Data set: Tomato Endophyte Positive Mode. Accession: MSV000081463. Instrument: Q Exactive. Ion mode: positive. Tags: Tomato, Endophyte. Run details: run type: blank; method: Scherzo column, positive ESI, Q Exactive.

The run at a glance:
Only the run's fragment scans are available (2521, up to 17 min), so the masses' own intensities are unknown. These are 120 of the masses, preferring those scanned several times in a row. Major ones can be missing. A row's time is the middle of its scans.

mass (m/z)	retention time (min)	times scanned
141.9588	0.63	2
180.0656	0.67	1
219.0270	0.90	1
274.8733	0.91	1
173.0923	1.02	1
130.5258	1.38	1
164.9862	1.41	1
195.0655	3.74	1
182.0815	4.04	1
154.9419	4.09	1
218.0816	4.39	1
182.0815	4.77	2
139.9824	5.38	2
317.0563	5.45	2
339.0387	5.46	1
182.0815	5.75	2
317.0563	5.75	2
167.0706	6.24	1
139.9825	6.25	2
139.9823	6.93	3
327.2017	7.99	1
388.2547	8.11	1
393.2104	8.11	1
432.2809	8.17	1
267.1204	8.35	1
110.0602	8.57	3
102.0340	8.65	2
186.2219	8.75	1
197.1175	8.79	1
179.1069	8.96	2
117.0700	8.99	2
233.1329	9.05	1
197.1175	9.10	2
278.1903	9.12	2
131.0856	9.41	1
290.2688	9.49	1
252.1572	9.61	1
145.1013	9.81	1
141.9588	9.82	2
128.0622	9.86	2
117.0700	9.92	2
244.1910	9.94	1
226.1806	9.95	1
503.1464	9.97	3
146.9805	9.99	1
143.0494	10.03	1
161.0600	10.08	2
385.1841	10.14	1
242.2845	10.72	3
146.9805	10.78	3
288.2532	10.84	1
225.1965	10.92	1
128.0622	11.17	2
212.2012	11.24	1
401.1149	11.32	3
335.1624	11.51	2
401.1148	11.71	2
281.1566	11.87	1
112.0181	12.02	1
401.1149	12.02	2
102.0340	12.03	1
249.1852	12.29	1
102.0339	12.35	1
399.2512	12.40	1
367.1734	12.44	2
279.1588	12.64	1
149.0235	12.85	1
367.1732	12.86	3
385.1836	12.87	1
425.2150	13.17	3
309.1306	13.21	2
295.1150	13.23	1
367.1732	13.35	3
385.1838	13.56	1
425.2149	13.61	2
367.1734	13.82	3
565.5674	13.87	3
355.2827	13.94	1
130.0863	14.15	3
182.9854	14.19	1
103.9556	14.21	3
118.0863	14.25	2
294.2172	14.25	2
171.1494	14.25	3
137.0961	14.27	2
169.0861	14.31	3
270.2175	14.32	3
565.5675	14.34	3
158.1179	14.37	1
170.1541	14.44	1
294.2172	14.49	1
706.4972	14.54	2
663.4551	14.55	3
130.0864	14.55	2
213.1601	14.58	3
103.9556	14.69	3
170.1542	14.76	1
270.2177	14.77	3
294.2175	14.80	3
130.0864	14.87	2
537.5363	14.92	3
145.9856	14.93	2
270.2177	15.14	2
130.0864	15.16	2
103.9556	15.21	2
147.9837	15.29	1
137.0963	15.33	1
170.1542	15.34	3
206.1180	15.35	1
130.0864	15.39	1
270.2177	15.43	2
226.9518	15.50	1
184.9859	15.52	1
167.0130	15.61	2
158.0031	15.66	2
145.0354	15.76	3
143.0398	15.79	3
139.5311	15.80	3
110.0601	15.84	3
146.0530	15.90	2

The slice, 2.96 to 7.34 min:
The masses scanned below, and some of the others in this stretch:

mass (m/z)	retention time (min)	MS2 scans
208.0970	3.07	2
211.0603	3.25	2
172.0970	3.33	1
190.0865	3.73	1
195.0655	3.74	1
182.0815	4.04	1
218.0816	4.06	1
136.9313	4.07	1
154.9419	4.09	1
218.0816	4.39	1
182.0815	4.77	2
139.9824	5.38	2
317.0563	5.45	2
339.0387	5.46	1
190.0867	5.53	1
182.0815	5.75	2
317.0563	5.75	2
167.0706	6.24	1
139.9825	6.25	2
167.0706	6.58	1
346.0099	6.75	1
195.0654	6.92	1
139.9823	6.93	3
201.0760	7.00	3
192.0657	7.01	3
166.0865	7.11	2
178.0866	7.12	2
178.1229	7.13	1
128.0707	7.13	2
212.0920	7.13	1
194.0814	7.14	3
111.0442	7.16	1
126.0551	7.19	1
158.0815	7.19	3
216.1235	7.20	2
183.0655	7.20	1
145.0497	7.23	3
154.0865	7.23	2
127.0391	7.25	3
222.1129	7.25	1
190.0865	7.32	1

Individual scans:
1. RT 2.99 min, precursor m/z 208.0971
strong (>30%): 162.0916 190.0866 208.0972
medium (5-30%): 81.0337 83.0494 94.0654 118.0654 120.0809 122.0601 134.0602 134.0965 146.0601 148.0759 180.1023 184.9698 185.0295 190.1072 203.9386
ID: Ion formula C11H14NO3+; adduct and structure open. (p = 1.00).
Peak assignments:
  81.0337 C5H5O+
  83.0494 C5H7O+
  94.0654 C6H8N+
  118.0654 C8H8N+ (C3H6O3 lost)
  120.0809 C8H10N+ (C3H4O3 lost)
  122.0601 C7H8NO+ (C4H6O2 lost)
  134.0602 C8H8NO+ (C3H6O2 lost)
  134.0965 C9H12N+ (C2H2O3 lost)
  146.0601 C9H8NO+ (C2H6O2 lost)
  148.0759 C9H10NO+ (C2H4O2 lost)
  162.0916 C10H12NO+ (CH2O2 lost)
  180.1023 C10H14NO2+ (CO lost)
  190.0866 C11H12NO2+ (H2O lost)
  208.0972 precursor

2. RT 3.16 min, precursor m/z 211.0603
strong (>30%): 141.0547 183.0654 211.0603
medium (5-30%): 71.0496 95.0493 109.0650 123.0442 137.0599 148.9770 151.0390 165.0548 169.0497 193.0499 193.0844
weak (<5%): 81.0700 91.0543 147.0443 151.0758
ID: Ion formula C10H11O5+; adduct and structure open. (p = 1.00).
Peak assignments:
  71.0496 C4H7O+
  81.0700 C6H9+
  91.0543 C7H7+
  95.0493 C6H7O+
  109.0650 C7H9O+
  123.0442 C7H7O2+ (C3H4O3 lost)
  137.0599 C8H9O2+ (C2H2O3 lost)
  141.0547 C7H9O3+ (C3H2O2 lost)
  147.0443 C9H7O2+ (CH2O2 + H2O lost)
  151.0390 C8H7O3+ (C2H4O2 lost)
  165.0548 C9H9O3+ (CH2O2 lost)
  169.0497 C8H9O4+ (C2H2O lost)
  183.0654 C9H11O4+ (CO lost)
  193.0499 C10H9O4+ (H2O lost)
  211.0603 precursor

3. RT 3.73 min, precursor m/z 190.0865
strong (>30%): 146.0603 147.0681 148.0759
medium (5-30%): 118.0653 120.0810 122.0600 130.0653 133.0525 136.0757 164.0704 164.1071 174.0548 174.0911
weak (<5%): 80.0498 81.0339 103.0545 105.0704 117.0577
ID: Ion formula C11H12NO2+; adduct and structure open. (p = 1.00).
Peak assignments:
  80.0498 C5H6N+
  81.0339 C5H5O+
  103.0545 C8H7+ (C3H5NO2 lost)
  105.0704 C8H9+ (C3H3NO2 lost)
  118.0653 C8H8N+ (C3H4O2 lost)
  120.0810 C8H10N+ (C3H2O2 lost)
  122.0600 C7H8NO+ (C4H4O lost)
  130.0653 C9H8N+ (C2H4O2 lost)
  133.0525 C8H7NO+•
  136.0757 C8H10NO+ (C3H2O lost)
  146.0603 C9H8NO+ (C2H4O lost)
  147.0681 C9H9NO+•
  148.0759 C9H10NO+ (C2H2O lost)
  164.0704 C9H10NO2+ (C2H2 lost)
  174.0548 C10H8NO2+ (CH4 lost)

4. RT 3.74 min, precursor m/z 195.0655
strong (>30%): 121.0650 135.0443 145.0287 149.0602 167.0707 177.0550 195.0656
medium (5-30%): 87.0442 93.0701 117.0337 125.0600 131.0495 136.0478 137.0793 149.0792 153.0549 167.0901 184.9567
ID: Ion C10H11O4+, likely [M+H]+ of C10H10O4; structure open. (p = 0.93).
Chance of each structure for C10H10O4 [M+H]+:
  2,7-dihydroxy-2,4-dimethyl-3(2H)-benzofuranone, Cc1ccc(O)c2c1C(=O)C(C)(O)O2 (0.08)
  3-[(4-hydroxy-3-methoxyphenyl)methylidene]oxiran-2-ol, COc1cc(C=C2OC2O)ccc1O (0.03)
  not listed (0.89)
Peak assignments:
  87.0442 C4H7O2+
  93.0701 C7H9+
  117.0337 C8H5O+ (C2H6O3 lost)
  121.0650 C8H9O+ (C2H2O3 lost)
  125.0600 C7H9O2+ (C3H2O2 lost)
  131.0495 C9H7O+ (CH2O2 + H2O lost)
  135.0443 C8H7O2+ (C2H4O2 lost)
  145.0287 C9H5O2+
  149.0602 C9H9O2+ (CH2O2 lost)
  153.0549 C8H9O3+ (C2H2O lost)
  167.0707 C9H11O3+ (CO lost)
  177.0550 C10H9O3+ (H2O lost)
  195.0656 precursor

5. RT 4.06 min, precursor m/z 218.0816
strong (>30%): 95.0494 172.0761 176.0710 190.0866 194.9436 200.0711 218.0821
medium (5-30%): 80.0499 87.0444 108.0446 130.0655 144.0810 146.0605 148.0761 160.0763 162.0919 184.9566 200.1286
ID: Ion formula C12H12NO3+; adduct and structure open. (p = 0.99).
Chance of each structure:
  O=Cc1ccc(CO)n1Cc1ccc(CO)o1 as [M+H-H2O]+ (0.19)
  7-hydroxy-4,4a,6,7-tetrahydrophenoxazin-3-one, O=C1C=CC2=NC3=C(CC(O)C=C3)OC2C1 as [M+H]+ (0.03)
  not listed (0.78)
Peak assignments:
  80.0499 C5H6N+
  87.0444 C4H7O2+
  95.0494 C6H7O+
  108.0446 C6H6NO+
  130.0655 C9H8N+ (C3H4O3 lost)
  144.0810 C10H10N+ (C2H2O3 lost)
  146.0605 C9H8NO+ (C3H4O2 lost)
  148.0761 C9H10NO+ (C3H2O2 lost)
  160.0763 C10H10NO+ (C2H2O2 lost)
  162.0919 C10H12NO+ (C2O2 lost)
  172.0761 C11H10NO+ (CH2O2 lost)
  176.0710 C10H10NO2+ (C2H2O lost)
  190.0866 C11H12NO2+ (CO lost)
  200.0711 C12H10NO2+ (H2O lost)
  218.0821 precursor

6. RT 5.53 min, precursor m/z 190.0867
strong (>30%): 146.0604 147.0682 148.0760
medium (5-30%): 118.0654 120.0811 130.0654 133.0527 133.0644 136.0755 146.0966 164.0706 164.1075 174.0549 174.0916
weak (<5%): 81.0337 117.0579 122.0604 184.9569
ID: Ion formula C11H12NO2+; adduct and structure open. (p = 1.00).
Peak assignments:
  81.0337 C5H5O+
  118.0654 C8H8N+ (C3H4O2 lost)
  120.0811 C8H10N+ (C3H2O2 lost)
  122.0604 C7H8NO+ (C4H4O lost)
  130.0654 C9H8N+ (C2H4O2 lost)
  133.0644 C9H9O+ (C2H3NO lost)
  136.0755 C8H10NO+ (C3H2O lost)
  146.0604 C9H8NO+ (C2H4O lost)
  146.0966 C10H12N+ (CO2 lost)
  147.0682 C9H9NO+•
  148.0760 C9H10NO+ (C2H2O lost)
  164.0706 C9H10NO2+ (C2H2 lost)
  174.0549 C10H8NO2+ (CH4 lost)

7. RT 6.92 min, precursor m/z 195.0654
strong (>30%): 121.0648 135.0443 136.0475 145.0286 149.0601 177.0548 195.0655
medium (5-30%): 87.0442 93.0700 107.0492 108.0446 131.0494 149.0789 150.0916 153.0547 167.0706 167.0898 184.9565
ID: Ion formula C10H11O4+; adduct and structure open. (p = 1.00).
Peak assignments:
  87.0442 C4H7O2+
  93.0700 C7H9+
  107.0492 C7H7O+ (C3H4O3 lost)
  121.0648 C8H9O+ (C2H2O3 lost)
  131.0494 C9H7O+ (CH2O2 + H2O lost)
  135.0443 C8H7O2+ (C2H4O2 lost)
  145.0286 C9H5O2+
  149.0601 C9H9O2+ (CH2O2 lost)
  153.0547 C8H9O3+ (C2H2O lost)
  167.0706 C9H11O3+ (CO lost)
  177.0548 C10H9O3+ (H2O lost)
  195.0655 precursor

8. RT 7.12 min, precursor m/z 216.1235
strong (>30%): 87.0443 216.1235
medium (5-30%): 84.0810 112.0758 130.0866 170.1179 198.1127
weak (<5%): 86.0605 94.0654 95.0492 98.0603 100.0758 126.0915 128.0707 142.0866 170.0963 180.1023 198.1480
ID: Ion C10H18NO4+, likely [M+H]+ of C10H17NO4; structure open. (p = 0.86).
Peak assignments:
  84.0810 C5H10N+
  86.0605 C4H8NO+
  87.0443 C4H7O2+
  94.0654 C6H8N+
  95.0492 C6H7O+
  98.0603 C5H8NO+
  100.0758 C5H10NO+
  112.0758 C6H10NO+
  126.0915 C7H12NO+ (C3H6O3 lost)
  128.0707 C6H10NO2+ (C4H8O2 lost)
  130.0866 C6H12NO2+ (C4H6O2 lost)
  142.0866 C7H12NO2+ (C3H6O2 lost)
  170.1179 C9H16NO2+ (CH2O2 lost)
  180.1023 C10H14NO2+ (2 H2O lost)
  198.1127 C10H16NO3+ (H2O lost)
  216.1235 precursor

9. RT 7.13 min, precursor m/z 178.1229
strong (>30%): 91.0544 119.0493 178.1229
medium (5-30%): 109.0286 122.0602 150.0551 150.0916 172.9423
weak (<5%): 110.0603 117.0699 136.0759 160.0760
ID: Ion formula C11H16NO+; adduct and structure open. (p = 1.00).
Peak assignments:
  91.0544 C7H7+ (C4H9NO lost)
  110.0603 C6H8NO+ (C5H8 lost)
  117.0699 C9H9+ (C2H7NO lost)
  119.0493 C8H7O+ (C3H9N lost)
  122.0602 C7H8NO+ (C4H8 lost)
  136.0759 C8H10NO+ (C3H6 lost)
  150.0916 C9H12NO+ (C2H4 lost)
  178.1229 precursor

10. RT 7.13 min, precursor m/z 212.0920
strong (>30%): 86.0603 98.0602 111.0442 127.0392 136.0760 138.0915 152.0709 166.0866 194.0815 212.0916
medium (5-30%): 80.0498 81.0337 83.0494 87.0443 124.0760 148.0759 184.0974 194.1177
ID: Ion formula C10H14NO4+; adduct and structure open. (p = 0.99).
Peak assignments:
  80.0498 C5H6N+
  81.0337 C5H5O+
  83.0494 C5H7O+
  86.0603 C4H8NO+
  87.0443 C4H7O2+
  98.0602 C5H8NO+
  111.0442 C6H7O2+
  124.0760 C7H10NO+ (C3H4O3 lost)
  127.0392 C6H7O3+ (C4H7NO lost)
  136.0760 C8H10NO+ (C2H4O3 lost)
  138.0915 C8H12NO+ (C2H2O3 lost)
  148.0759 C9H10NO+ (CH2O2 + H2O lost)
  152.0709 C8H10NO2+ (C2H4O2 lost)
  166.0866 C9H12NO2+ (CH2O2 lost)
  184.0974 C9H14NO3+ (CO lost)
  194.0815 C10H12NO3+ (H2O lost)
  212.0916 precursor

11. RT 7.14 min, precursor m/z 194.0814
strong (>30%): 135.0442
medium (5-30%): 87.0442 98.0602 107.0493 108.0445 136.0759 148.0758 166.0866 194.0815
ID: Ion formula C10H12NO3+; adduct and structure open. (p = 0.99).
Peak assignments:
  87.0442 C4H7O2+
  98.0602 C5H8NO+ (C5H4O2 lost)
  107.0493 C7H7O+ (C3H5NO2 lost)
  108.0445 C6H6NO+ (C4H6O2 lost)
  135.0442 C8H7O2+ (C2H5NO lost)
  136.0759 C8H10NO+ (C2H2O2 lost)
  148.0758 C9H10NO+ (CH2O2 lost)
  166.0866 C9H12NO2+ (CO lost)
  194.0815 precursor

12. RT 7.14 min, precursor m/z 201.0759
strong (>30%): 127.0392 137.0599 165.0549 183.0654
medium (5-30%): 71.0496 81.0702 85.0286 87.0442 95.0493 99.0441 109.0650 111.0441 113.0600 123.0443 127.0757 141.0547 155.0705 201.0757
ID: Ion formula C9H13O5+; adduct and structure open. (p = 0.99).
Peak assignments:
  71.0496 C4H7O+
  81.0702 C6H9+
  85.0286 C4H5O2+
  87.0442 C4H7O2+
  95.0493 C6H7O+
  99.0441 C5H7O2+
  109.0650 C7H9O+ (C2H4O4 lost)
  111.0441 C6H7O2+ (C3H6O3 lost)
  113.0600 C6H9O2+ (C3H4O3 lost)
  123.0443 C7H7O2+ (C2H6O3 lost)
  127.0392 C6H7O3+ (C3H6O2 lost)
  127.0757 C7H11O2+ (C2H2O3 lost)
  137.0599 C8H9O2+ (CH2O2 + H2O lost)
  141.0547 C7H9O3+ (C2H4O2 lost)
  155.0705 C8H11O3+ (CH2O2 lost)
  165.0549 C9H9O3+ (2 H2O lost)
  183.0654 C9H11O4+ (H2O lost)
  201.0757 precursor

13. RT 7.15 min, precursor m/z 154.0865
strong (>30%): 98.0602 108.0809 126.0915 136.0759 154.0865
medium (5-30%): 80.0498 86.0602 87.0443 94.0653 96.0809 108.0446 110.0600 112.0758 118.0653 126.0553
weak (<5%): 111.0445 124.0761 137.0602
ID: Ion formula C8H12NO2+; adduct and structure open. (p = 1.00).
Peak assignments:
  80.0498 C5H6N+ (C3H6O2 lost)
  86.0602 C4H8NO+ (C4H4O lost)
  87.0443 C4H7O2+ (C4H5N lost)
  94.0653 C6H8N+ (C2H4O2 lost)
  96.0809 C6H10N+ (C2H2O2 lost)
  98.0602 C5H8NO+ (C3H4O lost)
  108.0446 C6H6NO+ (C2H6O lost)
  108.0809 C7H10N+ (CH2O2 lost)
  110.0600 C6H8NO+ (C2H4O lost)
  111.0445 C6H7O2+ (C2H5N lost)
  112.0758 C6H10NO+ (C2H2O lost)
  118.0653 C8H8N+ (2 H2O lost)
  124.0761 C7H10NO+ (CH2O lost)
  126.0553 C6H8NO2+ (C2H4 lost)
  126.0915 C7H12NO+ (CO lost)
  136.0759 C8H10NO+ (H2O lost)
  137.0602 C8H9O2+ (NH3 lost)
  154.0865 precursor

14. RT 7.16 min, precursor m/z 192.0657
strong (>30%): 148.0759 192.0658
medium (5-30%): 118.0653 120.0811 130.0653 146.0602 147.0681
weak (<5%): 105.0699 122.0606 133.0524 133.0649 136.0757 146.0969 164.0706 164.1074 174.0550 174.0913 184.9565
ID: Ion C10H10NO3+, likely [M+H]+ of C10H9NO3; structure open. (p = 0.94).
Peak assignments:
  105.0699 C8H9+ (C2HNO3 lost)
  118.0653 C8H8N+ (C2H2O3 lost)
  120.0811 C8H10N+ (C2O3 lost)
  122.0606 C7H8NO+ (C3H2O2 lost)
  130.0653 C9H8N+ (CH2O3 lost)
  133.0524 C8H7NO+•
  133.0649 C9H9O+ (CHNO2 lost)
  136.0757 C8H10NO+ (C2O2 lost)
  146.0602 C9H8NO+ (CH2O2 lost)
  147.0681 C9H9NO+•
  148.0759 C9H10NO+ (CO2 lost)
  164.0706 C9H10NO2+ (CO lost)
  174.0550 C10H8NO2+ (H2O lost)
  192.0658 precursor

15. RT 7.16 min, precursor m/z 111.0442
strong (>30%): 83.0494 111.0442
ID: Ion formula C6H7O2+; adduct and structure open. (p = 1.00).
Peak assignments:
  83.0494 C5H7O+ (CO lost)
  111.0442 precursor

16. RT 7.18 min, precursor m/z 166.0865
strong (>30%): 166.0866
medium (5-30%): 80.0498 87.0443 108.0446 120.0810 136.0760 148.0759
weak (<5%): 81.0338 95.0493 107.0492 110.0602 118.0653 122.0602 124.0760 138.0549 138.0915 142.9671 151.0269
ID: Ion formula C9H12NO2+; adduct and structure open. (p = 0.99).
Peak assignments:
  80.0498 C5H6N+ (C4H6O2 lost)
  81.0338 C5H5O+ (C4H7NO lost)
  87.0443 C4H7O2+ (C5H5N lost)
  95.0493 C6H7O+ (C3H5NO lost)
  107.0492 C7H7O+ (C2H5NO lost)
  108.0446 C6H6NO+ (C3H6O lost)
  110.0602 C6H8NO+ (C3H4O lost)
  118.0653 C8H8N+ (CH4O2 lost)
  120.0810 C8H10N+ (CH2O2 lost)
  122.0602 C7H8NO+ (C2H4O lost)
  124.0760 C7H10NO+ (C2H2O lost)
  136.0760 C8H10NO+ (CH2O lost)
  138.0549 C7H8NO2+ (C2H4 lost)
  138.0915 C8H12NO+ (CO lost)
  148.0759 C9H10NO+ (H2O lost)
  166.0866 precursor

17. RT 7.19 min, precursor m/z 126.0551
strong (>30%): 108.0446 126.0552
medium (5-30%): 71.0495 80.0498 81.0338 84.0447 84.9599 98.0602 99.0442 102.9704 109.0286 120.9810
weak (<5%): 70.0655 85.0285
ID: Ion formula C6H8NO2+; adduct and structure open. (p = 1.00). Class: Phenols.
Peak assignments:
  70.0655 C4H8N+ (C2O2 lost)
  71.0495 C4H7O+ (C2HNO lost)
  80.0498 C5H6N+ (CH2O2 lost)
  81.0338 C5H5O+ (CH3NO lost)
  84.0447 C4H6NO+ (C2H2O lost)
  85.0285 C4H5O2+ (C2H3N lost)
  98.0602 C5H8NO+ (CO lost)
  99.0442 C5H7O2+ (HCN lost)
  108.0446 C6H6NO+ (H2O lost)
  109.0286 C6H5O2+ (NH3 lost)
  126.0552 precursor

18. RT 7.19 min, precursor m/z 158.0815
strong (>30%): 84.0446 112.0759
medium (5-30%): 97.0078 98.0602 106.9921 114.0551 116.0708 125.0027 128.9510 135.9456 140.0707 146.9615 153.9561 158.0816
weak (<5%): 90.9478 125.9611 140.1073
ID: Ion formula C7H12NO3+; adduct and structure open. (p = 0.99).
Peak assignments:
  84.0446 C4H6NO+ (C3H6O2 lost)
  98.0602 C5H8NO+ (C2H4O2 lost)
  112.0759 C6H10NO+ (CH2O2 lost)
  114.0551 C5H8NO2+ (C2H4O lost)
  116.0708 C5H10NO2+ (C2H2O lost)
  140.0707 C7H10NO2+ (H2O lost)
  158.0816 precursor

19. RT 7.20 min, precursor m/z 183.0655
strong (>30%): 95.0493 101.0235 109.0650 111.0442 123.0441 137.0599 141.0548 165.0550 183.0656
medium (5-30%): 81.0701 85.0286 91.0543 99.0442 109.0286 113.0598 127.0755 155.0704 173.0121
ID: Ion formula C9H11O4+; adduct and structure open. (p = 0.99).
Peak assignments:
  81.0701 C6H9+
  85.0286 C4H5O2+ (C5H6O2 lost)
  91.0543 C7H7+ (C2H4O4 lost)
  95.0493 C6H7O+ (C3H4O3 lost)
  99.0442 C5H7O2+ (C4H4O2 lost)
  101.0235 C4H5O3+ (C5H6O lost)
  109.0286 C6H5O2+ (C3H6O2 lost)
  109.0650 C7H9O+ (C2H2O3 lost)
  111.0442 C6H7O2+ (C3H4O2 lost)
  113.0598 C6H9O2+ (C3H2O2 lost)
  123.0441 C7H7O2+ (C2H4O2 lost)
  127.0755 C7H11O2+ (C2O2 lost)
  137.0599 C8H9O2+ (CH2O2 lost)
  141.0548 C7H9O3+ (C2H2O lost)
  155.0704 C8H11O3+ (CO lost)
  165.0550 C9H9O3+ (H2O lost)
  183.0656 precursor

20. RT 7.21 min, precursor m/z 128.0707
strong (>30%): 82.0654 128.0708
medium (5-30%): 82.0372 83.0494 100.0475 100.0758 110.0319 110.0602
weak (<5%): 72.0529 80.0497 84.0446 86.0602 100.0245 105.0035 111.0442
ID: Ion formula C6H10NO2+; adduct and structure open. (p = 1.00).
Peak assignments:
  80.0497 C5H6N+ (CH4O2 lost)
  82.0654 C5H8N+ (CH2O2 lost)
  83.0494 C5H7O+ (CH3NO lost)
  84.0446 C4H6NO+ (C2H4O lost)
  86.0602 C4H8NO+ (C2H2O lost)
  100.0758 C5H10NO+ (CO lost)
  110.0602 C6H8NO+ (H2O lost)
  111.0442 C6H7O2+ (NH3 lost)
  128.0708 precursor

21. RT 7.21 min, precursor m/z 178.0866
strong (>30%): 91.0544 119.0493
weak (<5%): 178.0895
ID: Ion formula C10H12NO2+; adduct and structure open. (p = 0.99).
Peak assignments:
  91.0544 C7H7+ (C3H5NO2 lost)
  119.0493 C8H7O+ (C2H5NO lost)

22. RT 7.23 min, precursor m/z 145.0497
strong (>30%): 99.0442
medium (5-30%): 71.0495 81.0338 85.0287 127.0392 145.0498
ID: Ion formula C6H9O4+; adduct and structure open. (p = 1.00).
Peak assignments:
  71.0495 C4H7O+ (C2H2O3 lost)
  81.0338 C5H5O+ (CH2O2 + H2O lost)
  85.0287 C4H5O2+ (C2H4O2 lost)
  99.0442 C5H7O2+ (CH2O2 lost)
  127.0392 C6H7O3+ (H2O lost)
  145.0498 precursor

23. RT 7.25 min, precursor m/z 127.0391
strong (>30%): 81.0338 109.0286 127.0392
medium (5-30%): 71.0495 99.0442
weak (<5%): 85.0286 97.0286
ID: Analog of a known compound (Cc1cc(O)c(C)o1); mass difference +13.9793, +O -H2. Ion C6H7O3+, neutral C6H6O3. Most simply CH2 oxidized to a carbonyl, position undetermined. The formula is firmer than the structure.
Peak assignments:
  71.0495 C4H7O+ (C2O2 lost)
  81.0338 C5H5O+ (CH2O2 lost)
  85.0286 C4H5O2+ (C2H2O lost)
  99.0442 C5H7O2+ (CO lost)
  109.0286 C6H5O2+ (H2O lost)
  127.0392 precursor

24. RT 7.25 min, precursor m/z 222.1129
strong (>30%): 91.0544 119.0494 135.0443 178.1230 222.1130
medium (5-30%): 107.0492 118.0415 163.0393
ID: Ion formula C12H16NO3+; adduct and structure open. (p = 1.00).
Peak assignments:
  91.0544 C7H7+
  107.0492 C7H7O+
  118.0415 C8H6O+•
  119.0494 C8H7O+
  135.0443 C8H7O2+ (C4H9NO lost)
  163.0393 C9H7O3+ (C3H9N lost)
  178.1230 C11H16NO+ (CO2 lost)
  222.1130 precursor

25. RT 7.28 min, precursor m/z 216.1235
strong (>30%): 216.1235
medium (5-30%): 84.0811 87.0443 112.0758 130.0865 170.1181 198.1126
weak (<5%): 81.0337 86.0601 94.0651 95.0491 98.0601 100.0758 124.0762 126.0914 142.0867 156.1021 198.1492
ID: Ion C10H18NO4+, likely [M+H]+ of C10H17NO4; structure open. (p = 0.86).
Peak assignments:
  81.0337 C5H5O+
  84.0811 C5H10N+
  86.0601 C4H8NO+
  87.0443 C4H7O2+
  94.0651 C6H8N+
  95.0491 C6H7O+
  98.0601 C5H8NO+
  100.0758 C5H10NO+
  112.0758 C6H10NO+
  124.0762 C7H10NO+ (C3H8O3 lost)
  126.0914 C7H12NO+ (C3H6O3 lost)
  130.0865 C6H12NO2+ (C4H6O2 lost)
  142.0867 C7H12NO2+ (C3H6O2 lost)
  156.1021 C8H14NO2+ (C2H4O2 lost)
  170.1181 C9H16NO2+ (CH2O2 lost)
  198.1126 C10H16NO3+ (H2O lost)
  216.1235 precursor

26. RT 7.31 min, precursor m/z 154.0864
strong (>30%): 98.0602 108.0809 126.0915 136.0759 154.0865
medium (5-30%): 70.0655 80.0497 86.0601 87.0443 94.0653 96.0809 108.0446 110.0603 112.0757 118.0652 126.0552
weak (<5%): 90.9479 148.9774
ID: Ion formula C8H12NO2+; adduct and structure open. (p = 1.00).
Peak assignments:
  70.0655 C4H8N+ (C4H4O2 lost)
  80.0497 C5H6N+ (C3H6O2 lost)
  86.0601 C4H8NO+ (C4H4O lost)
  87.0443 C4H7O2+ (C4H5N lost)
  94.0653 C6H8N+ (C2H4O2 lost)
  96.0809 C6H10N+ (C2H2O2 lost)
  98.0602 C5H8NO+ (C3H4O lost)
  108.0446 C6H6NO+ (C2H6O lost)
  108.0809 C7H10N+ (CH2O2 lost)
  110.0603 C6H8NO+ (C2H4O lost)
  112.0757 C6H10NO+ (C2H2O lost)
  118.0652 C8H8N+ (2 H2O lost)
  126.0552 C6H8NO2+ (C2H4 lost)
  126.0915 C7H12NO+ (CO lost)
  136.0759 C8H10NO+ (H2O lost)
  154.0865 precursor

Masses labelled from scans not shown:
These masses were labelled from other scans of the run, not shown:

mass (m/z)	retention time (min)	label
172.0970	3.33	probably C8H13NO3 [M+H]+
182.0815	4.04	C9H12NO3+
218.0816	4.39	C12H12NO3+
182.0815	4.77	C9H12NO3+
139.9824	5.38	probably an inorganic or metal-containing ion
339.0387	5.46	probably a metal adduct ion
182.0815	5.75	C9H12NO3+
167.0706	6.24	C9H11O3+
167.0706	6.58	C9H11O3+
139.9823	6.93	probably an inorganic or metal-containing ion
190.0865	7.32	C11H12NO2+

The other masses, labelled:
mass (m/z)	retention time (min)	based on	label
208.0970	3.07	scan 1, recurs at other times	C11H14NO3+ (perhaps background, or a peak's tail)
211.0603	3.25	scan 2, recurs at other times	C10H11O5+ (perhaps background, or a peak's tail)
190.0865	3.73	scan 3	C11H12NO2+
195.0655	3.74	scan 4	probably C10H10O4 [M+H]+
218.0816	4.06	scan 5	C12H12NO3+
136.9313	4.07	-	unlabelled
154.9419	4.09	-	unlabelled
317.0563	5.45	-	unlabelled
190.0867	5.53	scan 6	C11H12NO2+
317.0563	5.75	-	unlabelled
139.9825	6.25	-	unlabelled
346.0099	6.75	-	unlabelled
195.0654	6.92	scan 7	C10H11O4+
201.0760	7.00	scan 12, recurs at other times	C9H13O5+ (perhaps background, or a peak's tail)
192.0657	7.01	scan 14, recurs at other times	probably C10H9NO3 [M+H]+ (perhaps background, or a peak's tail)
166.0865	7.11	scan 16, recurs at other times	C9H12NO2+ (perhaps background, or a peak's tail)
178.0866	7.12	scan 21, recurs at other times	C10H12NO2+ (perhaps background, or a peak's tail)
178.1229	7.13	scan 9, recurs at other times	C11H16NO+ (perhaps background, or a peak's tail)
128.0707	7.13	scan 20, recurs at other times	C6H10NO2+ (perhaps background, or a peak's tail)
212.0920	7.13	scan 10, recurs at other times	C10H14NO4+ (perhaps background, or a peak's tail)
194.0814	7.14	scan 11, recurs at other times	C10H12NO3+ (perhaps background, or a peak's tail)
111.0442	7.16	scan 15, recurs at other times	C6H7O2+ (perhaps background, or a peak's tail)
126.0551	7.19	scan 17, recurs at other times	C6H8NO2+ (perhaps background, or a peak's tail)
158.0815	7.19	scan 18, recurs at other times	C7H12NO3+ (perhaps background, or a peak's tail)
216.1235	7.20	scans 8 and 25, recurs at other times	probably C10H17NO4 [M+H]+ (perhaps background, or a peak's tail)
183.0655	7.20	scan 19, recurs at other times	C9H11O4+ (perhaps background, or a peak's tail)
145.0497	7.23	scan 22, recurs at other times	C6H9O4+ (perhaps background, or a peak's tail)
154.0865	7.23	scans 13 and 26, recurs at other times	C8H12NO2+ (perhaps background, or a peak's tail)
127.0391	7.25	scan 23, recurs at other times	C6H7O3+ (perhaps background, or a peak's tail)
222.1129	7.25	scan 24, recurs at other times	C12H16NO3+ (perhaps background, or a peak's tail)